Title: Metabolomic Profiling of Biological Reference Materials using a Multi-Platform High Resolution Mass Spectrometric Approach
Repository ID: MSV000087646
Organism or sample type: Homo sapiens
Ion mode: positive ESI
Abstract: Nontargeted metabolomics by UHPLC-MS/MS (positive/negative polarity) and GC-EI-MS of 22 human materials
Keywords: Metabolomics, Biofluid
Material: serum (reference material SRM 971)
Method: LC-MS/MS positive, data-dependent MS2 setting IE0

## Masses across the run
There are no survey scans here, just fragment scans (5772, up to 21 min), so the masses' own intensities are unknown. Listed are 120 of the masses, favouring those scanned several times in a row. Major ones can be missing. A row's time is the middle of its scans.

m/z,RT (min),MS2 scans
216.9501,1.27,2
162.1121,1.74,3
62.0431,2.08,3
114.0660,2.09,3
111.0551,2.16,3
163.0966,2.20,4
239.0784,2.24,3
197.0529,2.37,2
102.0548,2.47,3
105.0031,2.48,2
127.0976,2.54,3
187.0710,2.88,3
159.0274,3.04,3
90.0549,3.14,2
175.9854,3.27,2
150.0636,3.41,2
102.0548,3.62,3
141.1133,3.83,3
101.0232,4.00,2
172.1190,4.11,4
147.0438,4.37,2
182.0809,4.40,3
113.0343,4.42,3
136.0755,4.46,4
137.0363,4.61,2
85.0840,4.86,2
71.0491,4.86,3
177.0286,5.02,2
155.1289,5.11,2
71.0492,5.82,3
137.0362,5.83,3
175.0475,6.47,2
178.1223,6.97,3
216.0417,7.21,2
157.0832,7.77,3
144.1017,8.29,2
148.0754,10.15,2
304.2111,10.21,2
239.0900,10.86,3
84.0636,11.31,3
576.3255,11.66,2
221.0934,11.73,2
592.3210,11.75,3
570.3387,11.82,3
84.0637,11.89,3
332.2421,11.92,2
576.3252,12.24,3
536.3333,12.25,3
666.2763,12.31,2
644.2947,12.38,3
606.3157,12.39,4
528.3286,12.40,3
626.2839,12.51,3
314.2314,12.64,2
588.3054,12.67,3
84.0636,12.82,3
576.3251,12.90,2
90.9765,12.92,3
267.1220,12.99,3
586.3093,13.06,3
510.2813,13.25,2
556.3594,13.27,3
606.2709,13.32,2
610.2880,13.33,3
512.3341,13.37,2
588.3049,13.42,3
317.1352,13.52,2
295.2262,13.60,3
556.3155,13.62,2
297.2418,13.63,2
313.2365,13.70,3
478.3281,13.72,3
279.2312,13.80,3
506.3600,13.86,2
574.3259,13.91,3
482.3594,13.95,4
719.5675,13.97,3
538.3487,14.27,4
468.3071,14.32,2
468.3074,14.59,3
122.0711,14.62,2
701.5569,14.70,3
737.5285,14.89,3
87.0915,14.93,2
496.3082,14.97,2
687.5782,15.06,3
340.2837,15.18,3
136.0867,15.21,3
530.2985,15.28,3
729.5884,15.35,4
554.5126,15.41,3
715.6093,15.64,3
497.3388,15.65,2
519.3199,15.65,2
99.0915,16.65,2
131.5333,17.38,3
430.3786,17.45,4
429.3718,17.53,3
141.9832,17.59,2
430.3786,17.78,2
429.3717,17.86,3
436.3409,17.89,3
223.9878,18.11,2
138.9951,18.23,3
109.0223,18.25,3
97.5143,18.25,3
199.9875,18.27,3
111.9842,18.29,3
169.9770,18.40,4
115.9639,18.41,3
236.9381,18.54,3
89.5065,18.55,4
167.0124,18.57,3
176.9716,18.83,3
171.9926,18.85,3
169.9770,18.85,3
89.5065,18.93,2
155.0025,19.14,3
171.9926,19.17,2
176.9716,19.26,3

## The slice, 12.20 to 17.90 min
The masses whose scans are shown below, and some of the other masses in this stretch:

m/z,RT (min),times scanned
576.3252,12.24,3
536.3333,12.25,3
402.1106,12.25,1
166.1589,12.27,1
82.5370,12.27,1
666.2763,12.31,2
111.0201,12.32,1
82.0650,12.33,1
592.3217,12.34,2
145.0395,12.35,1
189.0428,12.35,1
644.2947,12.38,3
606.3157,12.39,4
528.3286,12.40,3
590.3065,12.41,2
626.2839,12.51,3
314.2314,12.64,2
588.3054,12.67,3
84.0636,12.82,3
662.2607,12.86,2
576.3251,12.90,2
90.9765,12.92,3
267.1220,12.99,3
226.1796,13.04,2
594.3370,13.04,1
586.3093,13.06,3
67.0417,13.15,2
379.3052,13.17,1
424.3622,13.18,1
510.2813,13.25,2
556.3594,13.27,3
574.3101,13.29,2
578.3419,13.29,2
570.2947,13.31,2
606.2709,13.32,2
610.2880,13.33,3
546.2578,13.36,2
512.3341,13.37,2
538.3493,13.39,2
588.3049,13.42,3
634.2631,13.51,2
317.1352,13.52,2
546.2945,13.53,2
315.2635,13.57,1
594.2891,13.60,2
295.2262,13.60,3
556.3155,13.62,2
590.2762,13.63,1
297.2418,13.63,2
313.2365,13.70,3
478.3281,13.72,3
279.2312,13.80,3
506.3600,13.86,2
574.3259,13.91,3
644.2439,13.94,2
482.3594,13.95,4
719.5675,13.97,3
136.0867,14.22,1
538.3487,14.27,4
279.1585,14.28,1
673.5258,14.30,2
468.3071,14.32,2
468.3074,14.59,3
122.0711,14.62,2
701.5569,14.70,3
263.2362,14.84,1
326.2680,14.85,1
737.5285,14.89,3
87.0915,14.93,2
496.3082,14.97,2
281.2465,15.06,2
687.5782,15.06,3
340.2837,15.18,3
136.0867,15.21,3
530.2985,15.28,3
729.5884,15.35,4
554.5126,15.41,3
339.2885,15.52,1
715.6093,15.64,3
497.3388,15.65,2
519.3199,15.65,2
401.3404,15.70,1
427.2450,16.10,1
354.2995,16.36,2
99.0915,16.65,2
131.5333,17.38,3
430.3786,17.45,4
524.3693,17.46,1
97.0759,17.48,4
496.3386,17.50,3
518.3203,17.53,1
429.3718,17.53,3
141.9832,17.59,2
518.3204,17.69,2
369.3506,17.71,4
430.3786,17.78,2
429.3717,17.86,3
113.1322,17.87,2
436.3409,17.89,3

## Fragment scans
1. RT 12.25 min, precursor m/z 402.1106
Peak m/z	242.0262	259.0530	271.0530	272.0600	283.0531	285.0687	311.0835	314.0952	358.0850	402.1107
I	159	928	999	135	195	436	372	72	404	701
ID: Ranked ion formulas (unconfirmed): C19H20N3O5S+, score 0.90. The first would be C19H19N3O5S as [M+H]+. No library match.

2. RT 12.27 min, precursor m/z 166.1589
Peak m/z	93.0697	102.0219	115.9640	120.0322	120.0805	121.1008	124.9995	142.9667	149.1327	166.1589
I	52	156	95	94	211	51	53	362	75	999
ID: Precursor loses NH3 to 149.1327, C2H7N to 121.1008. Assigned ions: 149.1327 C11H17+, 121.1008 C9H13+, 93.0697 C7H9+. Ion formula probably C11H20N+. Possibly formed in the source.

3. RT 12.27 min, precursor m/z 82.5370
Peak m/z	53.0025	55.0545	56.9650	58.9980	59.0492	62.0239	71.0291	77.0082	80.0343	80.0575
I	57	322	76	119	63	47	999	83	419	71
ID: No formula scored well. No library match.

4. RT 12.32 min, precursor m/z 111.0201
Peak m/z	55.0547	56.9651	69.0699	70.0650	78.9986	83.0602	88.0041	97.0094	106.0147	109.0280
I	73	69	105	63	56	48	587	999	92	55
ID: No formula scored well. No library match.

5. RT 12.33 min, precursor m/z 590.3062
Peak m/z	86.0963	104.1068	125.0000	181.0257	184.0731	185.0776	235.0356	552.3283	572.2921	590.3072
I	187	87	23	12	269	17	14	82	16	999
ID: Ion formula probably C28H49NO10P+. Confidence 0.75.

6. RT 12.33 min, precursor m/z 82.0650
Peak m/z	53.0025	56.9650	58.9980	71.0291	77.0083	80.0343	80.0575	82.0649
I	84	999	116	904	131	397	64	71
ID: Composition C5H8N+; not identified further. This ion alone may not settle the call. Some main peaks are unassigned, so the spectrum may be mixed.

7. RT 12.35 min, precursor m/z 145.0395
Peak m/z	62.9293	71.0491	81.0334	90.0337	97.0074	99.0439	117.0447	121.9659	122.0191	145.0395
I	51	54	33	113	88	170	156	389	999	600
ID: Precursor loses CO to 117.0447. Ion formula probably C8H5N2O+. Possibly formed in the source. Some main peaks are unassigned, so the spectrum may be mixed.

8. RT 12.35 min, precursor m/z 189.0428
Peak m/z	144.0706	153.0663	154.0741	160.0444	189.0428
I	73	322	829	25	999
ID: Precursor loses HCl to 153.0663. Likely formula C7H9ClN2O2 ([M+H]+, ion C7H10ClN2O2+). Confidence 0.77.

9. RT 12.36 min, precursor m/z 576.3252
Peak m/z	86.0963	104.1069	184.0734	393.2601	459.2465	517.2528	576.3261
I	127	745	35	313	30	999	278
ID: Precursor loses C3H9N to 517.2528. Likely formula C26H52NO9P ([M+Na]+, ion C26H52NNaO9P+). Confidence 0.98. Likely class: Glycerophospholipids.
Possible structures for C26H52NO9P [M+Na]+ (probability):
CC(=O)OC(COCCCCCCCCCCCCCCCC(=O)O)COP(=O)([O-])OCC[N+](C)(C)C 6%
other 94%

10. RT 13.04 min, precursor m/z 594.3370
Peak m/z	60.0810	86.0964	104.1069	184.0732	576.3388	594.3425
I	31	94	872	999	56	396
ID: Ion formula probably C28H53NO10P+. A better scan would help confirm this. Confidence 0.65.

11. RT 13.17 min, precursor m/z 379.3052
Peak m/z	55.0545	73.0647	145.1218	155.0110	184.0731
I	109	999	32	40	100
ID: Likely formula C20H42O6 ([M+H]+, ion C20H43O6+). Confidence 0.81. Likely class: Organooxygen compounds.
Possible structures for C20H42O6 [M+H]+ (probability):
4-[4-[4-[4-(4-hydroxybutoxy)butoxy]butoxy]butoxy]butan-1-ol, OCCCCOCCCCOCCCCOCCCCOCCCCO 39%
other 61%

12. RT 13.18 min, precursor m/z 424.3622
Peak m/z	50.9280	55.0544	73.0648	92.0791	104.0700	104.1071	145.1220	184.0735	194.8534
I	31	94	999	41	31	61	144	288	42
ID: Fragments with one fitting formula: 145.1220 C8H17O2+, 104.1071 C5H14NO+, 73.0648 C4H9O+, 55.0544 C4H7+. No formula scored well. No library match.

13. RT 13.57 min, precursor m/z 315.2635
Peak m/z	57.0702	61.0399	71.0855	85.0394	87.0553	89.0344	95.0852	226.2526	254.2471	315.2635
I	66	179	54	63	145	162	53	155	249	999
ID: Likely formula C17H34N2O3 ([M+H]+, ion C17H35N2O3+). Confidence 0.76.

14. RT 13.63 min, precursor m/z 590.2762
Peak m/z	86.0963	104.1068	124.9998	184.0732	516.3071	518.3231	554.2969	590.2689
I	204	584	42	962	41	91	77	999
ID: Fragments with one fitting formula: 104.1068 C5H14NO+, 86.0963 C5H12N+. Possible markers: 104.1068 (choline). Ranked ion formulas (unconfirmed): C26H51KNO7P2+, score 0.12. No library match.

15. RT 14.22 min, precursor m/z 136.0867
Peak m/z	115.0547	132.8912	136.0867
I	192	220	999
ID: Composition C7H10N3+; not identified further. A better scan would help confirm this.

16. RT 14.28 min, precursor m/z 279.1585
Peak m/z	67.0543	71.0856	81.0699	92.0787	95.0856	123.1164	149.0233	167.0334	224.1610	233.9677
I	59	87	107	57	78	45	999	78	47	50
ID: Tentatively Dibutyl phthalate, CCCCOC(=O)c1ccccc1C(=O)OCCCC or a related isomer (C16H22O4, [M+H]+). Confidence 0.64. Likely class: Benzene and substituted derivatives.

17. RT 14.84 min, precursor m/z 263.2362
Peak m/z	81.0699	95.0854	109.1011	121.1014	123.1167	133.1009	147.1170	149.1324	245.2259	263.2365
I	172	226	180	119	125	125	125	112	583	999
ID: Composition C18H31O+; not identified further. Confidence 1.00. Likely class: Fatty Acyls.

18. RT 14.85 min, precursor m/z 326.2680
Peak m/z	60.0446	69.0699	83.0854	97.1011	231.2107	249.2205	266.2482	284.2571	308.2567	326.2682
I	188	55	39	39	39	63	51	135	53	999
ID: Composition C19H36NO3+; not identified further. Confidence 0.99.

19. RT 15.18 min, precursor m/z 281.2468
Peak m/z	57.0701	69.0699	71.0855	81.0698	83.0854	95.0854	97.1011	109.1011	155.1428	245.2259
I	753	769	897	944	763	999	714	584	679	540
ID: Composition C18H33O2+; not identified further. Confidence 1.00. Likely class: Fatty Acyls.

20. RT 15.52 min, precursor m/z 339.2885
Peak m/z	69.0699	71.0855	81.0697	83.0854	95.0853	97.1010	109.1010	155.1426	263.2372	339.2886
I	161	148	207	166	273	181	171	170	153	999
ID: Composition C21H39O3+; not identified further. Confidence 1.00.

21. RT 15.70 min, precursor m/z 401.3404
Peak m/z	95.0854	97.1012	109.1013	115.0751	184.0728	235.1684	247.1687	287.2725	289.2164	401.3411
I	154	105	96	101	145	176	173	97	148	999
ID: Precursor ion composition C27H45O2+; no structure assigned.

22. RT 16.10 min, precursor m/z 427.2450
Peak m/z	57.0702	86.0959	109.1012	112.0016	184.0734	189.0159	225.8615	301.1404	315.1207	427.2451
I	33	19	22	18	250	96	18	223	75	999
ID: Fragments with one fitting formula: 109.1012 C8H13+, 57.0702 C4H9+. Ranked ion formulas (unconfirmed): C19H40O8P+, score 0.61; C24H36NaO5+, score 0.17. The first would be C19H39O8P as [M+H]+. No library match.

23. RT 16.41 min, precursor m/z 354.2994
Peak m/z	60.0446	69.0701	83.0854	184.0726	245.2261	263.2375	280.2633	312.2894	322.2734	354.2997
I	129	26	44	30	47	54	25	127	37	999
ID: Assigned ions: 312.2894 C19H38NO2+, 263.2375 C18H31O+, 245.2261 C18H29+, 60.0446 C2H6NO+. Composition C21H40NO3+; not identified further. Confidence 0.99. Likely class: Fatty Acyls.

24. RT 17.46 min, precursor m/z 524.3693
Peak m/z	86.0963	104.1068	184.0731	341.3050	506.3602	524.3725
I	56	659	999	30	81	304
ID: lysophosphatidylcholine; LPC 18:0; C26H54NO7P; [M+H]+. Branching and the place of the chain on the backbone are not determined.

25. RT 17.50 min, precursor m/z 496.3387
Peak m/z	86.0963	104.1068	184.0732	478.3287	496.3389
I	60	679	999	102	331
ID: lysophosphatidylcholine; LPC 16:0; C24H50NO7P; [M+H]+. Branching and the place of the chain on the backbone are not determined.

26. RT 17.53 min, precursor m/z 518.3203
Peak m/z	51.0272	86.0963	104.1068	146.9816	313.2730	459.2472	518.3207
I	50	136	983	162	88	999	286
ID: Assigned ions: 459.2472 C21H41NaO7P+, 146.9816 C2H5NaO4P+, 104.1068 C5H14NO+. C24H50NO7P, seen as [M+Na]+: LPC 16:0. Compound class: lysophosphatidylcholine.

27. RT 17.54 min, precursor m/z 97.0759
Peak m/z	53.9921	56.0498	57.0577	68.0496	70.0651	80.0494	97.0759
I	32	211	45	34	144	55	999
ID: Assigned product ions: 80.0494 C5H6N+, 70.0651 C4H8N+, 68.0496 C4H6N+, 56.0498 C3H6N+. Composition C5H9N2+; not identified further. Confidence 1.00.

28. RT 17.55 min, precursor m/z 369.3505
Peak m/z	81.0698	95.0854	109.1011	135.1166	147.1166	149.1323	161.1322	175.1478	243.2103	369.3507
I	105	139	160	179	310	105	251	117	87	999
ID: Composition C27H45+; not identified further. Confidence 1.00. Likely class: Steroids and steroid derivatives.

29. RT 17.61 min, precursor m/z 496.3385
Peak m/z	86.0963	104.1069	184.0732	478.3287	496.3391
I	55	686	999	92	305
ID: Level 3: LPC 16:0 | C24H50NO7P | [M+H]+. The spectrum gives chain length, not branching or attachment site.

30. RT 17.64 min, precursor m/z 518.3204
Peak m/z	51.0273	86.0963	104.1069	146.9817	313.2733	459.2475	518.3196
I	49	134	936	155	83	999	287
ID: LPC 16:0, C24H50NO7P, [M+Na]+ (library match). Branching and the place of the chain on the backbone are not determined. Belongs to lysophosphatidylcholine.

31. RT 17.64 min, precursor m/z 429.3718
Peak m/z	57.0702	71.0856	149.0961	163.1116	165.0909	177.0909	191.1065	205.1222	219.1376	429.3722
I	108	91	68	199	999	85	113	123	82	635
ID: Composition C29H49O2+; not identified further. Confidence 0.99. Likely class: Prenol lipids.

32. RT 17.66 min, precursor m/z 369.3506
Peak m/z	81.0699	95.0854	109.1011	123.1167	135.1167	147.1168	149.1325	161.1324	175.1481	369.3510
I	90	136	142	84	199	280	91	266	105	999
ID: Composition C27H45+; not identified further. Confidence 1.00. Likely class: Steroids and steroid derivatives.

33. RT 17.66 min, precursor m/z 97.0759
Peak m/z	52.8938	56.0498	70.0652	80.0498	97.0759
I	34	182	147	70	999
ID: Composition C5H9N2+; not identified further. Confidence 1.00.

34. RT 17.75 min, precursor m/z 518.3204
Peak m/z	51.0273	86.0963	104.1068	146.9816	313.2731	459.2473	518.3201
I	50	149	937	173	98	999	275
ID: C24H50NO7P, seen as [M+Na]+: LPC 16:0. The spectrum gives chain length, not branching or attachment site. Compound class: lysophosphatidylcholine.

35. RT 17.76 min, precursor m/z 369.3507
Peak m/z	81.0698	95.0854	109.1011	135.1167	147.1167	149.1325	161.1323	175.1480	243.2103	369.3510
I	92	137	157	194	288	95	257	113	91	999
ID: Composition C27H45+; not identified further. Confidence 1.00. Likely class: Steroids and steroid derivatives.

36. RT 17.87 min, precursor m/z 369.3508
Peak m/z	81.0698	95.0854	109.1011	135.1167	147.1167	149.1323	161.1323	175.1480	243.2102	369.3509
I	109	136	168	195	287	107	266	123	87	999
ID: Composition C27H45+; not identified further. Confidence 1.00. Likely class: Steroids and steroid derivatives.

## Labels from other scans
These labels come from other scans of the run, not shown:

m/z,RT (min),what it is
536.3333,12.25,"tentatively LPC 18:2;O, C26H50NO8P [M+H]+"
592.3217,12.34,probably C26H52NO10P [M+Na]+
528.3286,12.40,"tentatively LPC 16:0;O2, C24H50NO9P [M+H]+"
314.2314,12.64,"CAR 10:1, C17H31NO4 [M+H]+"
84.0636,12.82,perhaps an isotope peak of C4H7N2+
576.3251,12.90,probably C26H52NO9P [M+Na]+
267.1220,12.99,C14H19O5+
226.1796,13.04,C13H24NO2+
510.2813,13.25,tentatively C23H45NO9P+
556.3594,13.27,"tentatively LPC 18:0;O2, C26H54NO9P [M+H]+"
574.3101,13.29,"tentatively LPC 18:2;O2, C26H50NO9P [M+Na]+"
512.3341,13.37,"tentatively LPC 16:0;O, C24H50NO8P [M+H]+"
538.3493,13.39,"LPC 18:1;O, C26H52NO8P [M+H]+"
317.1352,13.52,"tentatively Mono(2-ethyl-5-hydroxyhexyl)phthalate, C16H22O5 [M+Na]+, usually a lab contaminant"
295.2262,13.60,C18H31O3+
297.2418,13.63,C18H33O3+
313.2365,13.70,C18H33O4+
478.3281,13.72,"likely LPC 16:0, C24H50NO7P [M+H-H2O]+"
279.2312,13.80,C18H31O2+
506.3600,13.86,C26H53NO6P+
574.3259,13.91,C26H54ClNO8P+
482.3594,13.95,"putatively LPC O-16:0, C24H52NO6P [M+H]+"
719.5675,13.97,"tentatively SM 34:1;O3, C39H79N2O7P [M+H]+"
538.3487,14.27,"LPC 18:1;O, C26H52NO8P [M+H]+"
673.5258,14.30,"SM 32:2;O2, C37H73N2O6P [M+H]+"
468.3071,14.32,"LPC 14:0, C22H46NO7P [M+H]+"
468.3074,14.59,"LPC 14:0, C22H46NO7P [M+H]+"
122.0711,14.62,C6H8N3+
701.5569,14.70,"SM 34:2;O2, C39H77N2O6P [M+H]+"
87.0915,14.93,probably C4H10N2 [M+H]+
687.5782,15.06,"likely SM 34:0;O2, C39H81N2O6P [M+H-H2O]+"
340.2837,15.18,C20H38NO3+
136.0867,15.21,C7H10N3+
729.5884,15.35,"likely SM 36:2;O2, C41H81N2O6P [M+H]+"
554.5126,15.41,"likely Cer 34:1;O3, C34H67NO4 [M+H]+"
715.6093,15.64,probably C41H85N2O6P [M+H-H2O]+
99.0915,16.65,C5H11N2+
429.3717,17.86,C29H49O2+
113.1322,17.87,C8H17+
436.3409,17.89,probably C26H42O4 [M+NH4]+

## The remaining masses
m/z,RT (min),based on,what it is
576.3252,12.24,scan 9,probably C26H52NO9P [M+Na]+
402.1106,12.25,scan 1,unknown
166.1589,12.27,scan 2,tentatively C11H20N+
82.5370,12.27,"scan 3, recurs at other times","unknown (perhaps background, or a peak's tail)"
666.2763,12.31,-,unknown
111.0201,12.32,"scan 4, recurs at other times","unknown (perhaps background, or a peak's tail)"
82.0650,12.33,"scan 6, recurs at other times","probably C5H8N+ (the spectrum may be mixed) (perhaps background, or a peak's tail)"
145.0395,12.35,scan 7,tentatively C8H5N2O+ (the spectrum may be mixed)
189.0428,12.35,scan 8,probably C7H9ClN2O2 [M+H]+
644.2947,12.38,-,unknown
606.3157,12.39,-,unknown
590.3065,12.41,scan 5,tentatively C28H49NO10P+
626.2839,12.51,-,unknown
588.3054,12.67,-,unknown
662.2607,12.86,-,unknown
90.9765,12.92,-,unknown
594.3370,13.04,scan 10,tentatively C28H53NO10P+
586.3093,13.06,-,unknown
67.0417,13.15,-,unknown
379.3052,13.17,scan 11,probably C20H42O6 [M+H]+
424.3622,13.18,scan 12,unknown
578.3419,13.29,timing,probably [M+Na]+ of the molecule that gives 556.3594 (tentatively LPC 18:0;O2)
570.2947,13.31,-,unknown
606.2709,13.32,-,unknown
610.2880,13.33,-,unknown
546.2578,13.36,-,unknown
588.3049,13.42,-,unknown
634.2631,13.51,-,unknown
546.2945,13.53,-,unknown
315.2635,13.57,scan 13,probably C17H34N2O3 [M+H]+
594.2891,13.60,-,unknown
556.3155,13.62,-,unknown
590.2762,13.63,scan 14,unknown
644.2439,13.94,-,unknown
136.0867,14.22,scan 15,probably C7H10N3+
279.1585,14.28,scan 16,"tentatively Dibutyl phthalate or an isomer, C16H22O4 [M+H]+, usually a lab contaminant"
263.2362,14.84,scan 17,C18H31O+
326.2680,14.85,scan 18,C19H36NO3+
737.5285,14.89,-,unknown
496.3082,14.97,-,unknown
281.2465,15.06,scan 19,C18H33O2+
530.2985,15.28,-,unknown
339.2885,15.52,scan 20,C21H39O3+
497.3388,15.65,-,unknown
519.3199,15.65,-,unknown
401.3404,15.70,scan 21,C27H45O2+
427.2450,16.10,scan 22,unknown
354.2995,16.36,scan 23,C21H40NO3+
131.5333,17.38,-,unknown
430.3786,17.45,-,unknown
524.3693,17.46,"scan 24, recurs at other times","LPC 18:0, C26H54NO7P [M+H]+ (perhaps background, or a peak's tail)"
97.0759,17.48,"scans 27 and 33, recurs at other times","C5H9N2+ (perhaps background, or a peak's tail)"
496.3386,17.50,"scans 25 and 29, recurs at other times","LPC 16:0, C24H50NO7P [M+H]+ (perhaps background, or a peak's tail)"
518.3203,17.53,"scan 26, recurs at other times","putatively LPC 16:0, C24H50NO7P [M+Na]+ (perhaps background, or a peak's tail)"
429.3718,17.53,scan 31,C29H49O2+
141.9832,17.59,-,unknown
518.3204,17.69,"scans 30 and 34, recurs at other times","putatively LPC 16:0, C24H50NO7P [M+Na]+ (perhaps background, or a peak's tail)"
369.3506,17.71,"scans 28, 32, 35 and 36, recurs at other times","C27H45+ (perhaps background, or a peak's tail)"
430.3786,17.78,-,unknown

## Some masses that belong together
- At 13.27 min, 2 masses probably come from one molecule, tentatively LPC 18:0;O2 (C26H54NO9P): 556.3594 [M+H]+ and 578.3419 [M+Na]+.